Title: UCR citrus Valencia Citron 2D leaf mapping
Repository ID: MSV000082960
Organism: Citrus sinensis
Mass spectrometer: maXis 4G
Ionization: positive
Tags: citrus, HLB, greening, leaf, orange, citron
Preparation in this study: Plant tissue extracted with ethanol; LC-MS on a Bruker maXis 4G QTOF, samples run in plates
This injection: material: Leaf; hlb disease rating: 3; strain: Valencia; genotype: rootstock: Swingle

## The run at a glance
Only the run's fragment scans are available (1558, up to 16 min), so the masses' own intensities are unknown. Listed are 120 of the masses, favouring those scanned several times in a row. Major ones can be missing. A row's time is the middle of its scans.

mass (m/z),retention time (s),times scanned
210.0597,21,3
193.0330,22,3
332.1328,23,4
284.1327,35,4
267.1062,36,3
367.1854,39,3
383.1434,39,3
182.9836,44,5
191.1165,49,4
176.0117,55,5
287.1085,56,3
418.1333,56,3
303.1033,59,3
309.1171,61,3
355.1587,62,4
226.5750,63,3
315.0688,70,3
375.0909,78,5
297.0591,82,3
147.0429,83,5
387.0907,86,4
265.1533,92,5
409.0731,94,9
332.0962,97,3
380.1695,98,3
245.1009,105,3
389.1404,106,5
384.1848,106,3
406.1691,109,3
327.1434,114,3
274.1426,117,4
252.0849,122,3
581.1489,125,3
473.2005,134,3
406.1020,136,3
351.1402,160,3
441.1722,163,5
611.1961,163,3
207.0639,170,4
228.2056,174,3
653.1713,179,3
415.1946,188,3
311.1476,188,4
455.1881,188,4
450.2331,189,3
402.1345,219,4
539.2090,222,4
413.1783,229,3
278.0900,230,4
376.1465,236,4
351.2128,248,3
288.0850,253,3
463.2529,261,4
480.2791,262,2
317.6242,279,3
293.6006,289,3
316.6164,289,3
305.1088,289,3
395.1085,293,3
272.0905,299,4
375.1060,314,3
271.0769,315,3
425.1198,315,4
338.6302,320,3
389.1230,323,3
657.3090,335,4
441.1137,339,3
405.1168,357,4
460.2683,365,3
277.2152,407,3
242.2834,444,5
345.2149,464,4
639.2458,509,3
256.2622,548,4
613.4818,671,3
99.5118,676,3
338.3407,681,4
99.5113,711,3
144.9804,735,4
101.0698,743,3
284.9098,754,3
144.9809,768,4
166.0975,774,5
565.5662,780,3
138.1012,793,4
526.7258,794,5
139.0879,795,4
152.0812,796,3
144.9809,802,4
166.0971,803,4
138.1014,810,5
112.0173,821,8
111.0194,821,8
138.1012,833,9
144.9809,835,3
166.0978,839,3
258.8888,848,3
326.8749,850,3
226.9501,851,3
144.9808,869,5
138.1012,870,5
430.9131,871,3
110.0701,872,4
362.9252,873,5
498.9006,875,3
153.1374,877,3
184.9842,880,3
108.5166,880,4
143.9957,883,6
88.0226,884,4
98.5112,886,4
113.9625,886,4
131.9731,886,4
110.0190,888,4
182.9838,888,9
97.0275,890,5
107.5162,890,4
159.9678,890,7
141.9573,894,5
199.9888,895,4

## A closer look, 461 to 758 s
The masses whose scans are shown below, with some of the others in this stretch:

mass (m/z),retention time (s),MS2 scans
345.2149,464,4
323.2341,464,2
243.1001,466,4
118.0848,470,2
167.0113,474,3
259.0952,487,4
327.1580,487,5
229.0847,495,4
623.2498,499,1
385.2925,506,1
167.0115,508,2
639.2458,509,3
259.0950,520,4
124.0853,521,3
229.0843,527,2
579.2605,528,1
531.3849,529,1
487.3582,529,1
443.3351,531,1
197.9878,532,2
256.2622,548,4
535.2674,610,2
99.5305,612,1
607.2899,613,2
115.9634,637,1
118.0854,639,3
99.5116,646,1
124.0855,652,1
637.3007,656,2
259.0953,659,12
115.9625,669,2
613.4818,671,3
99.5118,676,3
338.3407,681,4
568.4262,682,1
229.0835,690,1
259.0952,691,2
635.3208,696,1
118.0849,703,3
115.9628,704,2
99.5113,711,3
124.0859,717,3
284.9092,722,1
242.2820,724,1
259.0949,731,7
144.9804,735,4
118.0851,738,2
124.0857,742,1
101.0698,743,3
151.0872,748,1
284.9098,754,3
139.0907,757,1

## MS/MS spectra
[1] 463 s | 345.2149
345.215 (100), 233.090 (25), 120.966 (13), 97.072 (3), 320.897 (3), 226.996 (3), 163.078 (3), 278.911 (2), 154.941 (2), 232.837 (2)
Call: [M+Na]+ of C16H35O4P, probably Bis(2-ethylhexyl) phosphate, CCCCC(CC)COP(=O)(O)OCC(CC)CCCC. (p = 0.84). Class: Organic phosphoric acids and derivatives. This scan alone may not settle the call.
Structure candidates for C16H35O4P [M+Na]+, most likely first:
  Bis(2-ethylhexyl) phosphate, CCCCC(CC)COP(=O)(O)OCC(CC)CCCC 0.84
  not listed 0.16
Peaks:
  m/z 233.090 C8H19NaO4P+
  m/z 345.215 precursor

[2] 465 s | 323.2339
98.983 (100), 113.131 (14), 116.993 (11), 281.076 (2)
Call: Elutes with scan 1, and the two masses fit one molecule, C16H35O4P, as [M+Na]+ there and [M+H]+ here. [M+H]+ of C16H35O4P; best candidate, uncertain: Bis(2-ethylhexyl) phosphate, CCCCC(CC)COP(=O)(O)OCC(CC)CCCC. (p = 0.62). Class: Organic phosphoric acids and derivatives.
Structure candidates for C16H35O4P [M+H]+, most likely first:
  Bis(2-ethylhexyl) phosphate, CCCCC(CC)COP(=O)(O)OCC(CC)CCCC 0.62
  not listed 0.38
Peaks:
  m/z 98.983 H4O4P+
  m/z 113.131 C8H17+

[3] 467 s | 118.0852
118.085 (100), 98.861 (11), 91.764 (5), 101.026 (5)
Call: Best ion formula, uncertain: C5H12NO2+. This scan alone may not settle the call.

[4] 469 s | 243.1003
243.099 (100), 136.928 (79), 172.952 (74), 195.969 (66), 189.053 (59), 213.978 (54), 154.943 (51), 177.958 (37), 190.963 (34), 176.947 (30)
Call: The ion is C15H15O3+. This scan alone may not settle the call. Much of the strong signal is not assigned to this ion.

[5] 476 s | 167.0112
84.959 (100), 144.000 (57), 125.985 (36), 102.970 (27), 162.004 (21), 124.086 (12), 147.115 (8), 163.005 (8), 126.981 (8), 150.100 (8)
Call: Likely inorganic or metal-containing ion. (p = 0.80)

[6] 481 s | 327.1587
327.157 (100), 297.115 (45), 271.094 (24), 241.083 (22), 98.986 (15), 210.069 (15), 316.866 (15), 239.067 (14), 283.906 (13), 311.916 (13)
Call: Best ion formula, uncertain: C20H23O4+. Much of the strong signal is not assigned to this ion.

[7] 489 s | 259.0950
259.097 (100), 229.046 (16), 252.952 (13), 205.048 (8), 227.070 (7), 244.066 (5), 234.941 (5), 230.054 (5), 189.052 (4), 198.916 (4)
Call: The ion is C15H15O4+. This scan alone may not settle the call.

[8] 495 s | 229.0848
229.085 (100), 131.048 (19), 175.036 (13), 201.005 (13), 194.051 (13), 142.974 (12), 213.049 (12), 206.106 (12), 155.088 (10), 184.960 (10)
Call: The ion is C14H13O3+. This scan alone may not settle the call.

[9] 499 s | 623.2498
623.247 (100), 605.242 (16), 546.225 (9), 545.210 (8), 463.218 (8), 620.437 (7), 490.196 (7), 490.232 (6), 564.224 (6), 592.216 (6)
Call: Best ion formula, uncertain: C35H35N4O7+. (p = 0.60).
Peaks:
  m/z 490.196 C27H28N3O6+
  m/z 545.210 C34H29N2O5+ (loss of CH6N2O2)
  m/z 605.242 C35H33N4O6+ (loss of H2O)
  m/z 623.247 precursor

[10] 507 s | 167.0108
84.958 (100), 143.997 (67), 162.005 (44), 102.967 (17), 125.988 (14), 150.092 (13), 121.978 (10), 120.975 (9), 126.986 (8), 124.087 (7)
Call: Likely inorganic or metal-containing ion. (p = 0.80)

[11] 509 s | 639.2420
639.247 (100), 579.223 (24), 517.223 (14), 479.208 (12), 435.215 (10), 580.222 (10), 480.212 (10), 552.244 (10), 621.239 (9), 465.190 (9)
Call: C35H35N4O8+; most likely C35H34N4O8 as [M+H]+. No structure assigned. This scan alone may not settle the call. (p = 0.86).
Peaks:
  m/z 480.212 C26H30N3O6+
  m/z 552.244 C33H34N3O5+ (loss of C2HNO3)
  m/z 579.223 C33H31N4O6+ (loss of C2H4O2)
  m/z 621.239 C35H33N4O7+ (loss of H2O)
  m/z 639.247 precursor

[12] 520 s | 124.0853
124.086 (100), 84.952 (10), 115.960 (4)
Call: Likely inorganic or metal-containing ion. This scan alone may not settle the call. (p = 0.69)

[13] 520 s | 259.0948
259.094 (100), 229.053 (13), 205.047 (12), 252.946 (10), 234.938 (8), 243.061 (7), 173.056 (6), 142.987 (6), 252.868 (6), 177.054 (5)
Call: The ion is C15H15O4+. This scan alone may not settle the call.

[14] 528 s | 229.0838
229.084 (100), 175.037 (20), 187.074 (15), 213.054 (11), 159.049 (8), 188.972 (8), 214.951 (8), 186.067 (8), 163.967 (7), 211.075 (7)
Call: The ion is C14H13O3+. This scan alone may not settle the call.

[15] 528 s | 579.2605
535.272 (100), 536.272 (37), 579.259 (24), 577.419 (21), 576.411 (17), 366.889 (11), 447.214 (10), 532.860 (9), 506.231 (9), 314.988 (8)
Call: Best ion formula, uncertain: C34H35N4O5+. (p = 0.60).
Peaks:
  m/z 506.231 C33H32NO4+ (loss of CH3N3O)
  m/z 535.272 C33H35N4O3+ (loss of CO2)
  m/z 579.259 precursor

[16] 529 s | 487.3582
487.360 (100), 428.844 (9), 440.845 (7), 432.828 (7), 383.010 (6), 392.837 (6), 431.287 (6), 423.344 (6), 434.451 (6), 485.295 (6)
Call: Best ion formula, uncertain: C25H52NaO7+. Another ion of the same compound would help confirm this.

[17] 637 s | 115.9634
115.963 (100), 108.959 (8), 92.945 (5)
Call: Likely inorganic or metal-containing ion. This scan alone may not settle the call. (p = 0.78)

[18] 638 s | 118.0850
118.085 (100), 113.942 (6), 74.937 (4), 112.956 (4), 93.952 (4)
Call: The ion is C5H12NO2+. This scan alone may not settle the call.

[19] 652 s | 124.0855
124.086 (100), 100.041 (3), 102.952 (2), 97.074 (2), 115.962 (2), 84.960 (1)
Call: Likely inorganic or metal-containing ion. This scan alone may not settle the call. (p = 0.72)

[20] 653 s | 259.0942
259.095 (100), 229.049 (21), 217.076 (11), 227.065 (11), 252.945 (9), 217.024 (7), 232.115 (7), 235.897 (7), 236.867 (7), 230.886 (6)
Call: The ion is C15H15O4+. This scan alone may not settle the call.

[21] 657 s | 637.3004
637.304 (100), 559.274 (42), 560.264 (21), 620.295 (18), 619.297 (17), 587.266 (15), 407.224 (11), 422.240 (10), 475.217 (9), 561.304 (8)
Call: Best ion formula, uncertain: C37H41N4O6+. This scan alone may not settle the call. (p = 0.83).
Structure candidates for C37H40N4O6 [M+H]+, most likely first:
  C=CC12C=C(C)C(O)(C=C3N=C(C=C4N=C(C=c5cc(C)c([nH]5)=C1)C(C)=C4C(=CCC=O)CC(=O)OC)C(CCC(=O)OC)=C3C)N2 0.07
  C=CC12C=C(C=CCC=O)C(O)(C=C3N=C(C=C4N=C(C=c5cc(C)c([nH]5)=C1)C(C)=C4CCC(=O)OC)C(CCC(=O)OC)=C3C)N2 0.05
  not listed 0.88
Peaks:
  m/z 559.274 C35H35N4O3+ (loss of C2H6O3)
  m/z 587.266 C36H35N4O4+
  m/z 637.304 precursor

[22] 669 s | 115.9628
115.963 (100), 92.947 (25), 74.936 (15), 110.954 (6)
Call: Likely inorganic or metal-containing ion. (p = 0.80)

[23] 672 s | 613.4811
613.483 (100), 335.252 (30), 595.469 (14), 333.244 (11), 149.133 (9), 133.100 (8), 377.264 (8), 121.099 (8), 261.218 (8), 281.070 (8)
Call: Best ion formula, uncertain: C39H65O5+.

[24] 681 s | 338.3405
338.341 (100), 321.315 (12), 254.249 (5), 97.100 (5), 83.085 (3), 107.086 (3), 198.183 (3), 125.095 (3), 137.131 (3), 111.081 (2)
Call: Best ion formula, uncertain: C22H44NO+. (p = 0.85).
Peaks:
  m/z 83.085 C6H11+
  m/z 97.100 C7H13+
  m/z 107.086 C8H11+
  m/z 111.081 C7H11O+
  m/z 125.095 C8H13O+
  m/z 137.131 C10H17+
  m/z 254.249 C16H32NO+ (loss of C6H12)
  m/z 321.315 C22H41O+ (loss of NH3)
  m/z 338.341 precursor

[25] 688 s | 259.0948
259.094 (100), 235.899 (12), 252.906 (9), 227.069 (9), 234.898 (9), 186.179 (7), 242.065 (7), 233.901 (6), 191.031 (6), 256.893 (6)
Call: The ion is C15H15O4+. This scan alone may not settle the call.

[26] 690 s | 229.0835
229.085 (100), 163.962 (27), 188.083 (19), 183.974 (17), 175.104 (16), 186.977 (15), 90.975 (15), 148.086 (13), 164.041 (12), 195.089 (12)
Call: Best ion formula, uncertain: C14H13O3+. This scan alone may not settle the call.

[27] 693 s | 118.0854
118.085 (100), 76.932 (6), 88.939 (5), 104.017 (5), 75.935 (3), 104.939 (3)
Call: The ion is C5H12NO2+. This scan alone may not settle the call.

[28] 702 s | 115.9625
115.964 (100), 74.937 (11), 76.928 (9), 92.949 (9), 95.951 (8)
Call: Likely inorganic or metal-containing ion. (p = 0.80)

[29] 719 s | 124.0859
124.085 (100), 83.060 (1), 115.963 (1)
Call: The ion is C6H10N3+. This scan alone may not settle the call. (p = 0.93).
Peaks:
  m/z 83.060 C4H7N2+ (loss of C2H3N)
  m/z 124.085 precursor

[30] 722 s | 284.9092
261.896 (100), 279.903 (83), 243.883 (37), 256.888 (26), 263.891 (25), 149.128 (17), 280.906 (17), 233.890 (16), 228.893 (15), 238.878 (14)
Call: Likely inorganic or metal-containing ion. This scan alone may not settle the call. (p = 0.66)

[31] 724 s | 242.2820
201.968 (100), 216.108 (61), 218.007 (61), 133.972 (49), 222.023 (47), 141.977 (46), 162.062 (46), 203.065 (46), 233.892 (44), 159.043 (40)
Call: Best ion formula, uncertain: C16H36N+. This scan alone may not settle the call. Much of the strong signal is not assigned to this ion.

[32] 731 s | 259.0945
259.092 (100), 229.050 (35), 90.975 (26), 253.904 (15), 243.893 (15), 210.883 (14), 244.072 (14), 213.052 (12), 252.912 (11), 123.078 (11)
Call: Neutral losses: C2H6O to 213.052.

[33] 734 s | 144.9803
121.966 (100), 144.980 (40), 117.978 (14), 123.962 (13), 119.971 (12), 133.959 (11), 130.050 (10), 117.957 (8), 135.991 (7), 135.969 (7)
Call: Likely inorganic or metal-containing ion. (p = 0.80)

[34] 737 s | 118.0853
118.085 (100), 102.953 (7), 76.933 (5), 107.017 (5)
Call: Best ion formula, uncertain: C5H12NO2+. This scan alone may not settle the call.

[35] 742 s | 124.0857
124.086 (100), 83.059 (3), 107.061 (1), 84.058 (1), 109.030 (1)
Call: The ion is C6H10N3+. This scan alone may not settle the call. (p = 0.92).
Peaks:
  m/z 83.059 C4H7N2+ (loss of C2H3N)
  m/z 107.061 C6H7N2+ (loss of NH3)
  m/z 124.086 precursor

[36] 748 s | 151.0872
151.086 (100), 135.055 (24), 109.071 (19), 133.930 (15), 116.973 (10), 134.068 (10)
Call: Best ion formula, uncertain: C8H11N2O+.

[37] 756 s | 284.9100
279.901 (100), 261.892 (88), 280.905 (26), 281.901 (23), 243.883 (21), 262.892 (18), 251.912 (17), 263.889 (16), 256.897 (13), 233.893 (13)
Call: Likely inorganic or metal-containing ion. This scan alone may not settle the call. (p = 0.78)

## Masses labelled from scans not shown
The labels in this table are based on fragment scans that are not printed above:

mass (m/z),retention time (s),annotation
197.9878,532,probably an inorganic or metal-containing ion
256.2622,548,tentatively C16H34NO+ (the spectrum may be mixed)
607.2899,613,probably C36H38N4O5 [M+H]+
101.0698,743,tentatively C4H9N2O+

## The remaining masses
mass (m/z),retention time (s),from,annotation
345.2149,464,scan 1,"likely Bis(2-ethylhexyl) phosphate, C16H35O4P [M+Na]+, usually a lab contaminant"
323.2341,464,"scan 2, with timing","probably [M+H]+ of the molecule that gives 345.2149 (likely Bis(2-ethylhexyl) phosphate), usually a lab contaminant"
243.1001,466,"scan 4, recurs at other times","probably C15H15O3+ (the spectrum may be mixed) (perhaps background, or a peak's tail)"
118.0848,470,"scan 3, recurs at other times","tentatively C5H12NO2+ (perhaps background, or a peak's tail)"
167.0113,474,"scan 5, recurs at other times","probably an inorganic or metal-containing ion (perhaps background, or a peak's tail)"
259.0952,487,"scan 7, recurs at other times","probably C15H15O4+ (perhaps background, or a peak's tail)"
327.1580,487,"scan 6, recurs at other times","tentatively C20H23O4+ (the spectrum may be mixed) (perhaps background, or a peak's tail)"
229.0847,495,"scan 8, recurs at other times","probably C14H13O3+ (perhaps background, or a peak's tail)"
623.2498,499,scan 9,tentatively C35H35N4O7+
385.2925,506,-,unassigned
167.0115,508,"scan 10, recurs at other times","probably an inorganic or metal-containing ion (perhaps background, or a peak's tail)"
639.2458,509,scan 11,probably C35H34N4O8 [M+H]+
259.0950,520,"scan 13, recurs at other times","probably C15H15O4+ (perhaps background, or a peak's tail)"
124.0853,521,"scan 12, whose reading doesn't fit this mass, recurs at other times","unassigned (perhaps background, or a peak's tail)"
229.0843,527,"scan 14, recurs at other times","probably C14H13O3+ (perhaps background, or a peak's tail)"
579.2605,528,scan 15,tentatively C34H35N4O5+
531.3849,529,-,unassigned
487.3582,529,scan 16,tentatively C25H52NaO7+
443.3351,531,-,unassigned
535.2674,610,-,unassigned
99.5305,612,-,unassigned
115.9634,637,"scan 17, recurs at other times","probably an inorganic or metal-containing ion (perhaps background, or a peak's tail)"
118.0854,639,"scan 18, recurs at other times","probably C5H12NO2+ (perhaps background, or a peak's tail)"
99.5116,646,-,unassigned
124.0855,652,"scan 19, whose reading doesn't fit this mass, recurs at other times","unassigned (perhaps background, or a peak's tail)"
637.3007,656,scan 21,tentatively C37H41N4O6+
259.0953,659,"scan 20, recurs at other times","probably C15H15O4+ (perhaps background, or a peak's tail)"
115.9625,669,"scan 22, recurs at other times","probably an inorganic or metal-containing ion (perhaps background, or a peak's tail)"
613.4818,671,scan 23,tentatively C39H65O5+
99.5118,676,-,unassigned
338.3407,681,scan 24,tentatively C22H44NO+
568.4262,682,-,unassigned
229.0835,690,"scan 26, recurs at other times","tentatively C14H13O3+ (perhaps background, or a peak's tail)"
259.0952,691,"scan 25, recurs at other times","probably C15H15O4+ (perhaps background, or a peak's tail)"
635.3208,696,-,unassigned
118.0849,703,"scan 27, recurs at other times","probably C5H12NO2+ (perhaps background, or a peak's tail)"
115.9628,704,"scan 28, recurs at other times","probably an inorganic or metal-containing ion (perhaps background, or a peak's tail)"
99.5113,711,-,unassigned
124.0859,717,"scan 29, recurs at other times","probably C6H10N3+ (perhaps background, or a peak's tail)"
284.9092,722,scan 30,probably an inorganic or metal-containing ion
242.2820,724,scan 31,tentatively C16H36N+ (the spectrum may be mixed)
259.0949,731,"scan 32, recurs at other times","unassigned (perhaps background, or a peak's tail)"
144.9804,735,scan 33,probably an inorganic or metal-containing ion
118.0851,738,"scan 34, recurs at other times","tentatively C5H12NO2+ (perhaps background, or a peak's tail)"
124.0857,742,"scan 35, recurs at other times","probably C6H10N3+ (perhaps background, or a peak's tail)"
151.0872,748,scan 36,tentatively C8H11N2O+
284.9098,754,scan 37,probably an inorganic or metal-containing ion
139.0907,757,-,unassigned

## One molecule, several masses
- At 464 s, 2 masses probably come from one molecule, likely Bis(2-ethylhexyl) phosphate (C16H35O4P), usually a lab contaminant: 345.2149 [M+Na]+ and 323.2341 [M+H]+.